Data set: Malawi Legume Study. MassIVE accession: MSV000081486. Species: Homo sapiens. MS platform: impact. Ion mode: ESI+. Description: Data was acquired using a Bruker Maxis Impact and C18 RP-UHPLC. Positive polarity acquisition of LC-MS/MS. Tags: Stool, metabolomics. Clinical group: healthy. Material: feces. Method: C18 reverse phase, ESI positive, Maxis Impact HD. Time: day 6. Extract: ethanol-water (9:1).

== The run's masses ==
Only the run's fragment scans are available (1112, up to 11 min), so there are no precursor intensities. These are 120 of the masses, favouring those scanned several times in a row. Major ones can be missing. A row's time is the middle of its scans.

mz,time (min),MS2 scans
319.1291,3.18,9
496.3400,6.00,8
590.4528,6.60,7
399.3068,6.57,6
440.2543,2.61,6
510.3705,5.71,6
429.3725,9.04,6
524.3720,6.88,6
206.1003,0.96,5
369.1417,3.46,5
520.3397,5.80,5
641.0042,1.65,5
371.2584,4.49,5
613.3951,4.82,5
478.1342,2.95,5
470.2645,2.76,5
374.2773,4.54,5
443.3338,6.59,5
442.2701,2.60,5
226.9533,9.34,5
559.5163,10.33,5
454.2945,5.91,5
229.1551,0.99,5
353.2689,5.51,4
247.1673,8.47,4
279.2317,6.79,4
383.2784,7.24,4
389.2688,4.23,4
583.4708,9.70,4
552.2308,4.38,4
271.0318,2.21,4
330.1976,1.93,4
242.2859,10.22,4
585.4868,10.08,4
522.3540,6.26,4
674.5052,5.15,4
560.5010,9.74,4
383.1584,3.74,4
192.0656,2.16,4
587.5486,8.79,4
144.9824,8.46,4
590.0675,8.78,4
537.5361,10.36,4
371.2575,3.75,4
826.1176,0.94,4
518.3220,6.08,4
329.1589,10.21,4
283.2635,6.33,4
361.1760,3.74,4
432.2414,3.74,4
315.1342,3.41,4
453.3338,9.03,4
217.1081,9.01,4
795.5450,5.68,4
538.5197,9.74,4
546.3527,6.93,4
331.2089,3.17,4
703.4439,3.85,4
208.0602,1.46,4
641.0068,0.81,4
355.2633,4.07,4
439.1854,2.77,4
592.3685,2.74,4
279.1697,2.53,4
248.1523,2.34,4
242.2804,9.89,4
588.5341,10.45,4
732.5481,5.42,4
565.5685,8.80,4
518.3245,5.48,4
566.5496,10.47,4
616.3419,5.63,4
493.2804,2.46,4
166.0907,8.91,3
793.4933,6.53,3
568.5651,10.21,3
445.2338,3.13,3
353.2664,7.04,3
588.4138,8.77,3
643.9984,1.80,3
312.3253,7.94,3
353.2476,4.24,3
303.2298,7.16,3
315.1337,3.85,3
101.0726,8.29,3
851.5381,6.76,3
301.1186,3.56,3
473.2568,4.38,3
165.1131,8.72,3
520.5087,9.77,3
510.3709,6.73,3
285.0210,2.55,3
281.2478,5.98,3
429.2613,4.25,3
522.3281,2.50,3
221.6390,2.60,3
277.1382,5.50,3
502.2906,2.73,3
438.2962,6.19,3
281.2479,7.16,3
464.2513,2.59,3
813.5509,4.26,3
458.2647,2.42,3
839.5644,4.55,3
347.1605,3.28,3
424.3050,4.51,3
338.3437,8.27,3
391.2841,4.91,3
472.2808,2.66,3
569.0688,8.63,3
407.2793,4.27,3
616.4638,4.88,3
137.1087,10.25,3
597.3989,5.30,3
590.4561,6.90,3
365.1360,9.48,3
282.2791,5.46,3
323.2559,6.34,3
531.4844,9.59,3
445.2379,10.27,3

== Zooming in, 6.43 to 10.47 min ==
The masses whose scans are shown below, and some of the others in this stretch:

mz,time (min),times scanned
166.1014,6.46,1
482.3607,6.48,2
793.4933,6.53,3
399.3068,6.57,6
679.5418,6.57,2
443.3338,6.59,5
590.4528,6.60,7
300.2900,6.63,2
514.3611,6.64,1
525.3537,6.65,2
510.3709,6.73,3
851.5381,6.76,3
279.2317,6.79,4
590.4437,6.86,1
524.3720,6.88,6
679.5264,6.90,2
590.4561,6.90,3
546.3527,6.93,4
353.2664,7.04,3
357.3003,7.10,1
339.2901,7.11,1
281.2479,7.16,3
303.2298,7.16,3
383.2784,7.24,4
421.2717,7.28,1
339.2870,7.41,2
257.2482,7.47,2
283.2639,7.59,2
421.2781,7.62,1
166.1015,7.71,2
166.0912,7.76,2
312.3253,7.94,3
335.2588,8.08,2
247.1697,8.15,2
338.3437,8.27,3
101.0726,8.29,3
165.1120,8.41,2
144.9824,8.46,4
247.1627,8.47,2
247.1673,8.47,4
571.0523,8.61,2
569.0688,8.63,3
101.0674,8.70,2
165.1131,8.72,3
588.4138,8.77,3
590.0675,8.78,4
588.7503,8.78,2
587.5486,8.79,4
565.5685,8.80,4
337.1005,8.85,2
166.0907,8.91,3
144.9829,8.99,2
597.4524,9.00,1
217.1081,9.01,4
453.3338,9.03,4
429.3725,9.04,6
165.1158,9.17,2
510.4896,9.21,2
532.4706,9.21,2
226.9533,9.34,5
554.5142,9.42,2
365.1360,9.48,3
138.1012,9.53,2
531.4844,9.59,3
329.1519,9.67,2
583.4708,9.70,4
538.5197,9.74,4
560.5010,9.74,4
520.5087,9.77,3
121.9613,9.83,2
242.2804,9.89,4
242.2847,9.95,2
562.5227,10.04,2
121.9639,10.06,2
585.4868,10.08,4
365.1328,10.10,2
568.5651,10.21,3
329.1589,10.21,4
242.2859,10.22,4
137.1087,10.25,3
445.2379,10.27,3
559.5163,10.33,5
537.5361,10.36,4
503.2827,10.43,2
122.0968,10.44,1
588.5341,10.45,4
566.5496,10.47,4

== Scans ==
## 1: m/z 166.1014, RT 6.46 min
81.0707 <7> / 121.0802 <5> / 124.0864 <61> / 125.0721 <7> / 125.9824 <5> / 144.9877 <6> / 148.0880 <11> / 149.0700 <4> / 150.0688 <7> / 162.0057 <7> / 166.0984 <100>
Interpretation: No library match. No confident formula.

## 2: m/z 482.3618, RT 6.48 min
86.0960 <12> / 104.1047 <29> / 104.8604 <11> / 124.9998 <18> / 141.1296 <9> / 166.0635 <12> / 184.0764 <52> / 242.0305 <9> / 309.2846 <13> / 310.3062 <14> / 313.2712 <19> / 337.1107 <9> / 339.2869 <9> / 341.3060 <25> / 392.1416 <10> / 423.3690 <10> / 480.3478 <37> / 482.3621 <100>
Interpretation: The ion is C24H53NO6P+. A better scan would help confirm this.

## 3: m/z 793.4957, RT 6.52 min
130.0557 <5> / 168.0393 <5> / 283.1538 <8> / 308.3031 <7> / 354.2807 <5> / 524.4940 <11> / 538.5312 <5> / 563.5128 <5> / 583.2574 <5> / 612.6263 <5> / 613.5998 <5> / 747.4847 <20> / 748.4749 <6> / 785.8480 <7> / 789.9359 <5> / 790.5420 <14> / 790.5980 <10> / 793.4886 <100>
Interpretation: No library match. No confident formula. Neutral losses: CH3NO to 748.4749. Small ions: 168.0393 C6H6N3O3+.

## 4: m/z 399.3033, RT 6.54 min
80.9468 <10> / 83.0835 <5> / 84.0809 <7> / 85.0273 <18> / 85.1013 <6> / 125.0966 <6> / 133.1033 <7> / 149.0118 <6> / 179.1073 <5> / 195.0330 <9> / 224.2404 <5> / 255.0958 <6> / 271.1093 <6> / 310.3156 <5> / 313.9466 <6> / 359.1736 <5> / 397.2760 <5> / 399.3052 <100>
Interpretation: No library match. No confident formula. Small ions: 85.1013 C6H13+, 84.0809 C5H10N+. Possible markers: 84.0809 (lysine or pipecolate immonium).

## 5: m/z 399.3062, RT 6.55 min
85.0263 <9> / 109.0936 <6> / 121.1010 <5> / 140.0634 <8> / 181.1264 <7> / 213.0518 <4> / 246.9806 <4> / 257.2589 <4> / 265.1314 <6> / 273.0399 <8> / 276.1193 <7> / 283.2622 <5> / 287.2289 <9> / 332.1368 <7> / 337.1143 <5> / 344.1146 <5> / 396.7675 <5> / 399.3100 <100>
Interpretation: Best ion formula, uncertain: C21H44NaO5+. This ion alone may not settle the call.

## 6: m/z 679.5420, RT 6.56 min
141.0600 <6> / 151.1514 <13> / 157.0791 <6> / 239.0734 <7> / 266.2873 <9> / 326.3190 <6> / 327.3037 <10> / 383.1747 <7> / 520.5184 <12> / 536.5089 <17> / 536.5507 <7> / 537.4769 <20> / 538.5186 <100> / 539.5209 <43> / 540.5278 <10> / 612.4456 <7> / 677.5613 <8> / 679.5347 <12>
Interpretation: Probably PE-Cer 34:0;O3, C36H75N2O7P, as [M+H]+. A better scan would help confirm this.
Peak assignments:
  327.3037 C24H39+
  538.5186 C34H68NO3+
  679.5347 C36H76N2O7P+ (precursor)

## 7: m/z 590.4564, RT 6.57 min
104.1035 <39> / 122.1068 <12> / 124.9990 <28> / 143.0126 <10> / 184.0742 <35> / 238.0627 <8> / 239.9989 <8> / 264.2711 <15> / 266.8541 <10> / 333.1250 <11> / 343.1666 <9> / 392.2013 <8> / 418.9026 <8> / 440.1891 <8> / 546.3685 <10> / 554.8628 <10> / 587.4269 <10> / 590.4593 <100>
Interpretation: Best ion formula, uncertain: C32H65NO6P+.

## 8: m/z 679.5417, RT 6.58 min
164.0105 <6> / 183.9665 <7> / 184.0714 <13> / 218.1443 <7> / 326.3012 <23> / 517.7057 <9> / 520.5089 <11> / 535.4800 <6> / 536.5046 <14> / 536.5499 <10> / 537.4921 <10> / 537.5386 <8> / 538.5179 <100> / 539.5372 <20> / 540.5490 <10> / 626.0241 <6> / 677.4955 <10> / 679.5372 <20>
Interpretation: The ion is C36H76N2O7P+. A better scan would help confirm this.
Peak assignments:
  164.0105 C4H7NO4P+
  520.5089 C34H66NO2+
  535.4800 C33H63N2O3+
  536.5046 C34H66NO3+
  537.5386 C34H69N2O2+
  538.5179 C34H68NO3+
  539.5372 C35H71O3+
  679.5372 C36H76N2O7P+ (precursor)

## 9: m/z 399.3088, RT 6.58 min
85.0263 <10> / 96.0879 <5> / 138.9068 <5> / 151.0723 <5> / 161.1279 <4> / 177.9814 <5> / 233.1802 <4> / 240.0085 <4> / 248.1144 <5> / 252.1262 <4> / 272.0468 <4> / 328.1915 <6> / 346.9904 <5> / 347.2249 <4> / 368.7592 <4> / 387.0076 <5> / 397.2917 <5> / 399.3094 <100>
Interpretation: The ion is C21H44NaO5+. This ion alone may not settle the call.

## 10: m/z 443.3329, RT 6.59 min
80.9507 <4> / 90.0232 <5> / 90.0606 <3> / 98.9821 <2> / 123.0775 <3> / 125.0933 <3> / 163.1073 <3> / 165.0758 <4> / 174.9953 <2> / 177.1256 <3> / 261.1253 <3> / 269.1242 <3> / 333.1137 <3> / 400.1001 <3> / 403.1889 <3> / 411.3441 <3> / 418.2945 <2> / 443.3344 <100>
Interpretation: Best ion formula, uncertain: C23H48NaO6+. This ion alone may not settle the call.

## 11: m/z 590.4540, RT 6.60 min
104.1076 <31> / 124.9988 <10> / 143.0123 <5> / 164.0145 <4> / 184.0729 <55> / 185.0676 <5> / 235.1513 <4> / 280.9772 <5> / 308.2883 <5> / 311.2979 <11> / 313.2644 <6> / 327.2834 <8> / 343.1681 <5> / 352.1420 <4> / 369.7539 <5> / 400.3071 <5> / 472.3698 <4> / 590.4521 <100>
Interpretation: A weak lead: LPC O-24:2, C32H64NO6P, [M+H]+.
Peak assignments:
  104.1076 C5H14NO+
  124.9988 C2H6O4P+
  184.0729 C5H15NO4P+
  590.4521 C32H65NO6P+ (precursor)

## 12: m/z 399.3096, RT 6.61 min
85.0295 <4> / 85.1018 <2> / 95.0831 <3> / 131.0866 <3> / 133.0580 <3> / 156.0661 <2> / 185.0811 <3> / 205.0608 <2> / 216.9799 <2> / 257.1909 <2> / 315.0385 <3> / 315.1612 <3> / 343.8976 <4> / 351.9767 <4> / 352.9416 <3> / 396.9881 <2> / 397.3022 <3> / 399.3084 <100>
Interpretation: Best ion formula, uncertain: C21H44NaO5+. This ion alone may not settle the call.

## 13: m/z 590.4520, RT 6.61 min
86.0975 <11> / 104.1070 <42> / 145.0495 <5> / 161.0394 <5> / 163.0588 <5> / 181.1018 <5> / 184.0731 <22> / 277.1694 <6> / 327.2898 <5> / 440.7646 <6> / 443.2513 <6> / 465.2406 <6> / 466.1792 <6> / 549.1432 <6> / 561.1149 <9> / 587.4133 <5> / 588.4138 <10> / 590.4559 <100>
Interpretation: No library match. No confident formula. Small ions: 104.1070 C5H14NO+, 86.0975 C5H12N+. Possible markers: 104.1070 (choline).

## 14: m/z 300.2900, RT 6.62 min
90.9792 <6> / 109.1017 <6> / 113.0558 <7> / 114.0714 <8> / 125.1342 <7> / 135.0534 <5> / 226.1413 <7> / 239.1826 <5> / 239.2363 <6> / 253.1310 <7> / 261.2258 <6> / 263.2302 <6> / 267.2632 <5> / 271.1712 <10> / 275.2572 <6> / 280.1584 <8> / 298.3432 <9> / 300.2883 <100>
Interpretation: The ion is C18H38NO2+.

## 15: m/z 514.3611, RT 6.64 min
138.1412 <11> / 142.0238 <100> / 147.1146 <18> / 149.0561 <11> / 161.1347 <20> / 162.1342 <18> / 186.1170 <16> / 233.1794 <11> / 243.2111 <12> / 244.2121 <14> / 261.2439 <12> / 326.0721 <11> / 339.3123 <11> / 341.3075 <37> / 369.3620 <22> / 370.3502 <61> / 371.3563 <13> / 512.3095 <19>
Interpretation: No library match. No confident formula.

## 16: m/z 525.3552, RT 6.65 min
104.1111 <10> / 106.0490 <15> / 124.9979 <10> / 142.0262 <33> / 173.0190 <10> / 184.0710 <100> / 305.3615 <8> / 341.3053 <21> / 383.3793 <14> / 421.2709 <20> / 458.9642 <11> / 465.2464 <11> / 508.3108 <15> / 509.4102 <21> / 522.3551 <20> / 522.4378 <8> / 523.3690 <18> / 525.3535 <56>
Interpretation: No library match. No confident formula. Small ions: 106.0490 C3H8NO3+.

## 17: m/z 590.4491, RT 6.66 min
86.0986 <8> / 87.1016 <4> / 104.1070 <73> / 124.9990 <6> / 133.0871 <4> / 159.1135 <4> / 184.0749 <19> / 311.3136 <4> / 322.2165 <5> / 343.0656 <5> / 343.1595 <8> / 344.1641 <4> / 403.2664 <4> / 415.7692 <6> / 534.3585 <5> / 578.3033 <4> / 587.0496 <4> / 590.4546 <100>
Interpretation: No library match. No confident formula. Small ions: 104.1070 C5H14NO+. Possible markers: 104.1070 (choline).

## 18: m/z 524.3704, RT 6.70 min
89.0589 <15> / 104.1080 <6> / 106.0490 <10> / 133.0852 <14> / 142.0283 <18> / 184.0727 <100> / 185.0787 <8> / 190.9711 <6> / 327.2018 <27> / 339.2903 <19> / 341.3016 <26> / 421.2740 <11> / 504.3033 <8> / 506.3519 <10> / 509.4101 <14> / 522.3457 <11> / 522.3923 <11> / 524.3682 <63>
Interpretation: lysophosphatidylcholine; LPC 18:0; C26H54NO7P; [M+H]+. The spectrum gives chain length, not branching or attachment site.
Peak assignments:
  104.1080 C5H14NO+
  106.0490 C3H8NO3+
  184.0727 C5H15NO4P+
  339.2903 C21H39O3+
  524.3682 C26H55NO7P+ (precursor)

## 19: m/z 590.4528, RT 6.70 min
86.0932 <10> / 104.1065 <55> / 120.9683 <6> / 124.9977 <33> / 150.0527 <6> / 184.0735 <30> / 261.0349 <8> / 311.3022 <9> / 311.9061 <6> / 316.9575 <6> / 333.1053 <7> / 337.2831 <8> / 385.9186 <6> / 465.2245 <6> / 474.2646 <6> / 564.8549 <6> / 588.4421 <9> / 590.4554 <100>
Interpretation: A weak lead: LPC O-24:2, C32H64NO6P, [M+H]+.

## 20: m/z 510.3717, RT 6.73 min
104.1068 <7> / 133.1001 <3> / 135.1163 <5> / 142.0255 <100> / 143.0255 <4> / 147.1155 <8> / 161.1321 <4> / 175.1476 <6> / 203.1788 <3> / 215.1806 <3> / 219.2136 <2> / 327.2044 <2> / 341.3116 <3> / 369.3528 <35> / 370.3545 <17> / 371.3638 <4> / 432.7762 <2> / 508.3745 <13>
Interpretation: Likely CC(C)CCCC(C)C1CCC2C3CC=C4CC(OP(=O)(O)OCCN)CCC4(C)C3CCC12C or a close isomer (C29H52NO4P, [M+H]+). Likely class: Steroids and steroid derivatives.
Peak assignments:
  104.1068 C5H14NO+
  135.1163 C10H15+
  142.0255 C2H9NO4P+
  175.1476 C13H19+
  369.3528 C27H45+
Ranked candidates for C29H52NO4P [M+H]+:
  CC(C)CCCC(C)C1CCC2C3CC=C4CC(OP(=O)(O)OCCN)CCC4(C)C3CCC12C (29%)
  none of these (71%)

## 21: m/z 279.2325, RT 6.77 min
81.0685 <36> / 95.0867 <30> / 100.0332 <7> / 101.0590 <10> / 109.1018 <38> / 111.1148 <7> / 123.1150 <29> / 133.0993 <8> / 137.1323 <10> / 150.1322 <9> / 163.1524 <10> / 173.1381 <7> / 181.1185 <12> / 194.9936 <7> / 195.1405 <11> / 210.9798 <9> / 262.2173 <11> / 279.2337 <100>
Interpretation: The ion is C18H31O2+.

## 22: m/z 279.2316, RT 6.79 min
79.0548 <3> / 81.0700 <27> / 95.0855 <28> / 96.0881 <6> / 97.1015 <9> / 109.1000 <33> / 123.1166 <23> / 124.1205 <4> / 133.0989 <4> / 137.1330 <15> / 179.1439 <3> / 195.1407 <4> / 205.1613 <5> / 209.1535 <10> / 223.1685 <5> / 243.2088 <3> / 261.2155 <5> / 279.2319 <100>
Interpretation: Probably FA 18:3, C18H30O2, as [M+H]+.
Peak assignments:
  79.0548 C6H7+
  81.0700 C6H9+
  95.0855 C7H11+
  97.1015 C7H13+
  109.1000 C8H13+
  123.1166 C9H15+
  137.1330 C10H17+
  179.1439 C12H19O+
  209.1535 C13H21O2+ loss of C5H10
  223.1685 C14H23O2+ loss of C4H8
  279.2319 C18H31O2+ (precursor)

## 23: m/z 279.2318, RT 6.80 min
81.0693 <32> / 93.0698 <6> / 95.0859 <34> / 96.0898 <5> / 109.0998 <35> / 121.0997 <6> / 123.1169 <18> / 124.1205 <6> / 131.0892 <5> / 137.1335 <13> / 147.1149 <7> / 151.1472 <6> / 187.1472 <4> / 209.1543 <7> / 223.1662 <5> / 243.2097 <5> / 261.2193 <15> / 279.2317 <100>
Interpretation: The ion is C18H31O2+.
Peak assignments:
  81.0693 C6H9+
  93.0698 C7H9+
  95.0859 C7H11+
  123.1169 C9H15+
  137.1335 C10H17+
  151.1472 C11H19+
  209.1543 C13H21O2+ loss of C5H10
  243.2097 C18H27+ loss of 2 H2O
  279.2317 C18H31O2+ (precursor)

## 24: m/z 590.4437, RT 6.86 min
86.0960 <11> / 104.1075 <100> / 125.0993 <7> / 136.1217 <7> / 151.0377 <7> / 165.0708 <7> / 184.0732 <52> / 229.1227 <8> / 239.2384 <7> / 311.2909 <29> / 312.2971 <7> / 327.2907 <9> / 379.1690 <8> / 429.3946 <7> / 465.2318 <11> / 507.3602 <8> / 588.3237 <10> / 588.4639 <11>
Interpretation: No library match. No confident formula. Small ions: 104.1075 C5H14NO+, 86.0960 C5H12N+. Possible markers: 104.1075 (choline).

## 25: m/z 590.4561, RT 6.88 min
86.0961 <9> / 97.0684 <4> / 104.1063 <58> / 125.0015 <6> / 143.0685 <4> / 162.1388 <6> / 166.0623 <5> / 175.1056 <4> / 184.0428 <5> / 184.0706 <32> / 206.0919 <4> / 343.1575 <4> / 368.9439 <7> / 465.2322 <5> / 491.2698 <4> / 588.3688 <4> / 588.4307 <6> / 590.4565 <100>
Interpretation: Probably LPC O-24:2, C32H64NO6P, as [M+H]+.
Peak assignments:
  86.0961 C5H12N+
  104.1063 C5H14NO+
  166.0623 C5H13NO3P+
  590.4565 C32H65NO6P+ (precursor)

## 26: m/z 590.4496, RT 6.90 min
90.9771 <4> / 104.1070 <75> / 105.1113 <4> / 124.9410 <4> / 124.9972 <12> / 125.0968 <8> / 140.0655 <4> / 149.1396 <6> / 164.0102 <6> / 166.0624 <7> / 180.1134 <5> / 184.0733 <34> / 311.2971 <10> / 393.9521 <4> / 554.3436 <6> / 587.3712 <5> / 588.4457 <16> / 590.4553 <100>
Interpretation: A weak lead: LPC O-24:2, C32H64NO6P, [M+H]+. A better scan would help confirm this.
Peak assignments:
  104.1070 C5H14NO+
  125.0968 C8H13O+
  164.0102 C4H7NO4P+
  166.0624 C5H13NO3P+
  184.0733 C5H15NO4P+
  311.2971 C20H39O2+
  590.4553 C32H65NO6P+ (precursor)

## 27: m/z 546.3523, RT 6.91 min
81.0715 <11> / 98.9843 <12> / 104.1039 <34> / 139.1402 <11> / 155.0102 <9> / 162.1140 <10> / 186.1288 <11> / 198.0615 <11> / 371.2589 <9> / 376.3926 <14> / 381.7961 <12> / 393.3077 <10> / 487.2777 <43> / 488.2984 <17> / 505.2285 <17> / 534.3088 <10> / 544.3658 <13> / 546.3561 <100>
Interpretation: This mass peaks at the same time as that of scan 18, and together they fit one molecule, C26H54NO7P, as [M+H]+ there and [M+Na]+ here. A weak lead: LPC 18:0 or its isomer PC O-18:0, C26H54NO7P, [M+Na]+.

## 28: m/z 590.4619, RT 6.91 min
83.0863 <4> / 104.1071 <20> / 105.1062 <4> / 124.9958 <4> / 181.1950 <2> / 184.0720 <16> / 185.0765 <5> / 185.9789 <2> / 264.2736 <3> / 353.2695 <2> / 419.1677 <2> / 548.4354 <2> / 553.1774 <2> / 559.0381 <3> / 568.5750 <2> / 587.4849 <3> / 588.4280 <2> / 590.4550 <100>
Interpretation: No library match. No confident formula. Small ions: 104.1071 C5H14NO+, 83.0863 C6H11+. Possible markers: 104.1071 (choline).

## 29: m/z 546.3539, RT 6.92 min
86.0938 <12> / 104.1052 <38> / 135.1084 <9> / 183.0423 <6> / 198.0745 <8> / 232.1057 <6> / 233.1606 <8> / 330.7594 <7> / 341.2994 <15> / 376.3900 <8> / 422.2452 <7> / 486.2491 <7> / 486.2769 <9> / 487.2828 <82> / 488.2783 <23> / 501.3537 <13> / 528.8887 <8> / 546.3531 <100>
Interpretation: This mass peaks at the same time as that of scan 18, and together they fit one molecule, C26H54NO7P, as [M+H]+ there and [M+Na]+ here. Probably LPC 18:0, C26H54NO7P, as [M+Na]+.
Peak assignments:
  198.0745 C7H13NNaO4+
  232.1057 C8H20NNaO3P+
  376.3900 C24H51NNa+
  487.2828 C23H45NaO7P+ loss of C3H9N
  488.2783 C22H44NNaO7P+ loss of C4H10
  546.3531 C26H54NNaO7P+ (precursor)

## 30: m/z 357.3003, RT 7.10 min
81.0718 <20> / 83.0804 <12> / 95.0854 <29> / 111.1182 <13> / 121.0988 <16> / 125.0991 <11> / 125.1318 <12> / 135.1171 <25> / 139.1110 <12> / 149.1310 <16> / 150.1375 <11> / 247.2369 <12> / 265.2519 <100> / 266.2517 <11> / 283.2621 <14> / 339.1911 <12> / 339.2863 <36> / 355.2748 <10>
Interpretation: The ion is C21H41O4+.
Peak assignments:
  95.0854 C7H11+
  111.1182 C8H15+
  125.1318 C9H17+
  135.1171 C10H15+
  139.1110 C9H15O+
  265.2519 C18H33O+ loss of C3H8O3
  283.2621 C18H35O2+ loss of C3H6O2

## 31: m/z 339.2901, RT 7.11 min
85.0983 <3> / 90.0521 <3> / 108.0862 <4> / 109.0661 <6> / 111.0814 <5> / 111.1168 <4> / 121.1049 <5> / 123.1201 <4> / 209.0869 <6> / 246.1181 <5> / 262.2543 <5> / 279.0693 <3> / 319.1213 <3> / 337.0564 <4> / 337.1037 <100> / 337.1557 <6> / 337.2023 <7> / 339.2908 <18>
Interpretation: The ion is C21H39O3+. A better scan would help confirm this. Some main peaks are unassigned, so the spectrum may be mixed.

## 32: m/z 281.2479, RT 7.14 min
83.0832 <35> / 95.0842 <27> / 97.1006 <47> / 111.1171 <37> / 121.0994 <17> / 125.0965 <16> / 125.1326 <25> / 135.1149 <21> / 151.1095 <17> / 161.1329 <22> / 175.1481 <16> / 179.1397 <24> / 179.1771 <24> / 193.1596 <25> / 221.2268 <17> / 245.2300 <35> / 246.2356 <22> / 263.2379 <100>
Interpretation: The ion is C18H33O2+. A better scan would help confirm this.

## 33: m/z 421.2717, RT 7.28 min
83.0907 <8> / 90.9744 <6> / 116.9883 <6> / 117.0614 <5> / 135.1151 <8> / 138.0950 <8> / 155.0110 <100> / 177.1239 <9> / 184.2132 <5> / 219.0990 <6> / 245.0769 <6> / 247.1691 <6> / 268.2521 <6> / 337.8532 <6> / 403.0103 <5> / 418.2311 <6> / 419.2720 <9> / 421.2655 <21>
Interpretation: C21H42O6P+; most likely C21H41O6P as [M+H]+. No structure assigned. A better scan would help confirm this.
Peak assignments:
  155.0110 C3H8O5P+
Ranked candidates for C21H41O6P [M+H]+:
  CPA(18:0/0:0), CCCCCCCCCCCCCCCCCC(=O)OCC1COP(=O)(O)O1 (21%)
  CCCCCCCC=CCCCCCCCCC1OCC(COP(=O)(O)O)O1 (6%)
  none of these (73%)

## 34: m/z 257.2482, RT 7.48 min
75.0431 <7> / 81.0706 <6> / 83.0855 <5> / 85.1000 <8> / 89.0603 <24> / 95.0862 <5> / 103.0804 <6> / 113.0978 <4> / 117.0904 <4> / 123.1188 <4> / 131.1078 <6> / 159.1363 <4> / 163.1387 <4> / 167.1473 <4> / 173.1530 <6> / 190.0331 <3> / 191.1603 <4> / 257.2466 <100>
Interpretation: The ion is C16H33O2+.
Peak assignments:
  75.0431 C3H7O2+
  81.0706 C6H9+
  83.0855 C6H11+
  85.1000 C6H13+
  95.0862 C7H11+
  117.0904 C6H13O2+
  131.1078 C7H15O2+
  173.1530 C10H21O2+ loss of C6H12
  257.2466 C16H33O2+ (precursor)
Ranked candidates for C16H32O2 [M+H]+:
  Methyl pentadecanoate, CCCCCCCCCCCCCCC(=O)OC (10%)
  Palmitic acid, CCCCCCCCCCCCCCCC(=O)O (5%)
  Ethyl myristate, CCCCCCCCCCCCCC(=O)OCC (5%)
  9,13-dimethyltetradecanoic acid, CC(C)CCCC(C)CCCCCCCC(=O)O (3%)
  none of these (77%)

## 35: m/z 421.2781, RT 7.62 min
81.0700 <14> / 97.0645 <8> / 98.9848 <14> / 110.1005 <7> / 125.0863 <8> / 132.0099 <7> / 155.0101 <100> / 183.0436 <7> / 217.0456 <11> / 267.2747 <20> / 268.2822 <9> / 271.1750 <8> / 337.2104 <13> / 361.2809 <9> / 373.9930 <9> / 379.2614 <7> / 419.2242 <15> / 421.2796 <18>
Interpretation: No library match. No confident formula. Small ions: 81.0700 C6H9+.

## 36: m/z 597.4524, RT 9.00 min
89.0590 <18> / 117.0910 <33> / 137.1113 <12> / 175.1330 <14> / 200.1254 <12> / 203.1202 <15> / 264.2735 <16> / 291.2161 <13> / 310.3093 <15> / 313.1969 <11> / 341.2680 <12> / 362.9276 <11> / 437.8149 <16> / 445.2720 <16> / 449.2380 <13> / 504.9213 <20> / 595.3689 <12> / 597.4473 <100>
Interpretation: Best ion formula, uncertain: C36H62NaO5+. This ion alone may not settle the call.

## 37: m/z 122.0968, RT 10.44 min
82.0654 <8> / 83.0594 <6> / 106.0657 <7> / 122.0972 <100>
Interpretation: C8H12N+; most likely C8H11N as [M+H]+. No structure assigned.
Peak assignments:
  82.0654 C5H8N+ loss of C3H4
  106.0657 C7H8N+ loss of CH4
  122.0972 C8H12N+ (precursor)
Ranked candidates:
  N,N-Dimethylaniline, CN(C)c1ccccc1 as [M+H]+ (47%)
  dimethyl-bis(prop-2-ynyl)azanium, C#CC[N+](C)(C)CC#C as [M]+ (4%)
  none of these (49%)

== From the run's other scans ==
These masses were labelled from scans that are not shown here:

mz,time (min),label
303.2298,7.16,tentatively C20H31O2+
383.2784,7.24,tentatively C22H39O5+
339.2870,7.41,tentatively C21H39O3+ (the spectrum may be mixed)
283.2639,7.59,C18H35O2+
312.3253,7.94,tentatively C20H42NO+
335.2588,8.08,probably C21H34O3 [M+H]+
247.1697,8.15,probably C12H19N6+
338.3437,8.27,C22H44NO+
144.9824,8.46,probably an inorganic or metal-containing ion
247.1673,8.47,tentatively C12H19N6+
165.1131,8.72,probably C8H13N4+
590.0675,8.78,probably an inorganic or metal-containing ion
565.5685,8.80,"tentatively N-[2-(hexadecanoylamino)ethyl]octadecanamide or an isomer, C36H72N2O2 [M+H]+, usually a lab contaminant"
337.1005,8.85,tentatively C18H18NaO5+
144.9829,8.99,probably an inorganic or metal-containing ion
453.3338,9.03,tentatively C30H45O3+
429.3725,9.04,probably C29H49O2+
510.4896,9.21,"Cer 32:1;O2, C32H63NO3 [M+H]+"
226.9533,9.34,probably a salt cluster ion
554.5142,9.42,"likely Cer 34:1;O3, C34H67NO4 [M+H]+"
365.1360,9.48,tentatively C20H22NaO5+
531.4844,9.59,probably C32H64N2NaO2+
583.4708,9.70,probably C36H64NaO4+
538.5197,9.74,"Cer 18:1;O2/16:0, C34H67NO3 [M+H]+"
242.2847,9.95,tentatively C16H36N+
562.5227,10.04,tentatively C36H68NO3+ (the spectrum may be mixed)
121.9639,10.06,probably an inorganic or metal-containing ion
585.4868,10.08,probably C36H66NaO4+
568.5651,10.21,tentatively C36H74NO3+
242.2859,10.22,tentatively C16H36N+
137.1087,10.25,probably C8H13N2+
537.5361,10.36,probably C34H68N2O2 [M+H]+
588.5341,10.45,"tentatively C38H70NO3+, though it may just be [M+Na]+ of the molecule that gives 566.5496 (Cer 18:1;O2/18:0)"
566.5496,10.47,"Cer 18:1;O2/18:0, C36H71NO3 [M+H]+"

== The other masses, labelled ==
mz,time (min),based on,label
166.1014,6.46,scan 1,unknown
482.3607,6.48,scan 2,probably C24H53NO6P+
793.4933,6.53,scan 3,unknown
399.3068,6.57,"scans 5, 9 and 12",tentatively C21H44NaO5+
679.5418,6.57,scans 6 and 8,"likely PE-Cer 34:0;O3, C36H75N2O7P [M+H]+"
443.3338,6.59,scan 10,tentatively C23H48NaO6+
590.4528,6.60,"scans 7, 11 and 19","tentatively LPC O-24:2, C32H64NO6P [M+H]+"
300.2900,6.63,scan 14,probably C18H38NO2+
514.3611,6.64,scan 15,unknown
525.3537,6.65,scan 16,unknown
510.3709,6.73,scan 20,"likely CC(C)CCCC(C)C1CCC2C3CC=C4CC(OP(=O)(O)OCCN)CCC4(C)C3CCC12C or an isomer, C29H52NO4P [M+H]+"
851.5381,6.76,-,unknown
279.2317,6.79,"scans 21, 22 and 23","likely FA 18:3, C18H30O2 [M+H]+"
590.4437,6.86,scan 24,unknown
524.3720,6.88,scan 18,"LPC 18:0, C26H54NO7P [M+H]+"
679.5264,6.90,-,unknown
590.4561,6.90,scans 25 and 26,"likely LPC O-24:2, C32H64NO6P [M+H]+"
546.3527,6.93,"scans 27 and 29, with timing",probably [M+Na]+ of the molecule that gives 524.3720 (LPC 18:0)
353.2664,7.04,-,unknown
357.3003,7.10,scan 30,C21H41O4+
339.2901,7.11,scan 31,probably C21H39O3+ (the spectrum may be mixed)
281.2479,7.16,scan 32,probably C18H33O2+
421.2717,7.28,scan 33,probably C21H41O6P [M+H]+
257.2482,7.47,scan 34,C16H33O2+
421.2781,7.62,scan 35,unknown
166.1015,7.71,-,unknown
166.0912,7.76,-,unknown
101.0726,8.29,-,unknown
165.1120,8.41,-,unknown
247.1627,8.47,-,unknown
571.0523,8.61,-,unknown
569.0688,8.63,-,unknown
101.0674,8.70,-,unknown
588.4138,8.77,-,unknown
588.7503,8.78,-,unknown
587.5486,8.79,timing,"probably [M+Na]+ of the molecule that gives 565.5685 (tentatively N-[2-(hexadecanoylamino)ethyl]octadecanamide or an isomer), usually a lab contaminant"
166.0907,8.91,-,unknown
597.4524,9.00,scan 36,tentatively C36H62NaO5+
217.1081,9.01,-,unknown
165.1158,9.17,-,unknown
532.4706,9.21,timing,probably [M+Na]+ of the molecule that gives 510.4896 (Cer 32:1;O2)
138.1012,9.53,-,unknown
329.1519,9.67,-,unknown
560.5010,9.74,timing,probably [M+Na]+ of the molecule that gives 538.5197 (Cer 18:1;O2/16:0)
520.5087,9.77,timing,probably [M+H-H2O]+ of the molecule that gives 538.5197 (Cer 18:1;O2/16:0)
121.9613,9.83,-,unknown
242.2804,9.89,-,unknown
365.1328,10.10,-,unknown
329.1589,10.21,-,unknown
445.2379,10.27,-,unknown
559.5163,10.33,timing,probably [M+Na]+ of the molecule that gives 537.5361 (C34H68N2O2)
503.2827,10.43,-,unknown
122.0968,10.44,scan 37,probably C8H11N [M+H]+

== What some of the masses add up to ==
- At 6.88 min, 2 masses probably come from one molecule, LPC 18:0 (C26H54NO7P): 524.3720 [M+H]+ and 546.3527 [M+Na]+.
- At 8.80 min, 2 masses probably come from one molecule, tentatively N-[2-(hexadecanoylamino)ethyl]octadecanamide or an isomer (C36H72N2O2), usually a lab contaminant: 565.5685 [M+H]+ and 587.5486 [M+Na]+.
- At 9.21 min, 2 masses probably come from one molecule, Cer 32:1;O2 (C32H63NO3): 510.4896 [M+H]+ and 532.4706 [M+Na]+.
- At 9.74 min, 3 masses probably come from one molecule, Cer 18:1;O2/16:0 (C34H67NO3): 538.5197 [M+H]+, 560.5010 [M+Na]+ and 520.5087 [M+H-H2O]+.
- At 10.36 min, 2 masses probably come from one molecule, C34H68N2O2: 537.5361 [M+H]+ and 559.5163 [M+Na]+.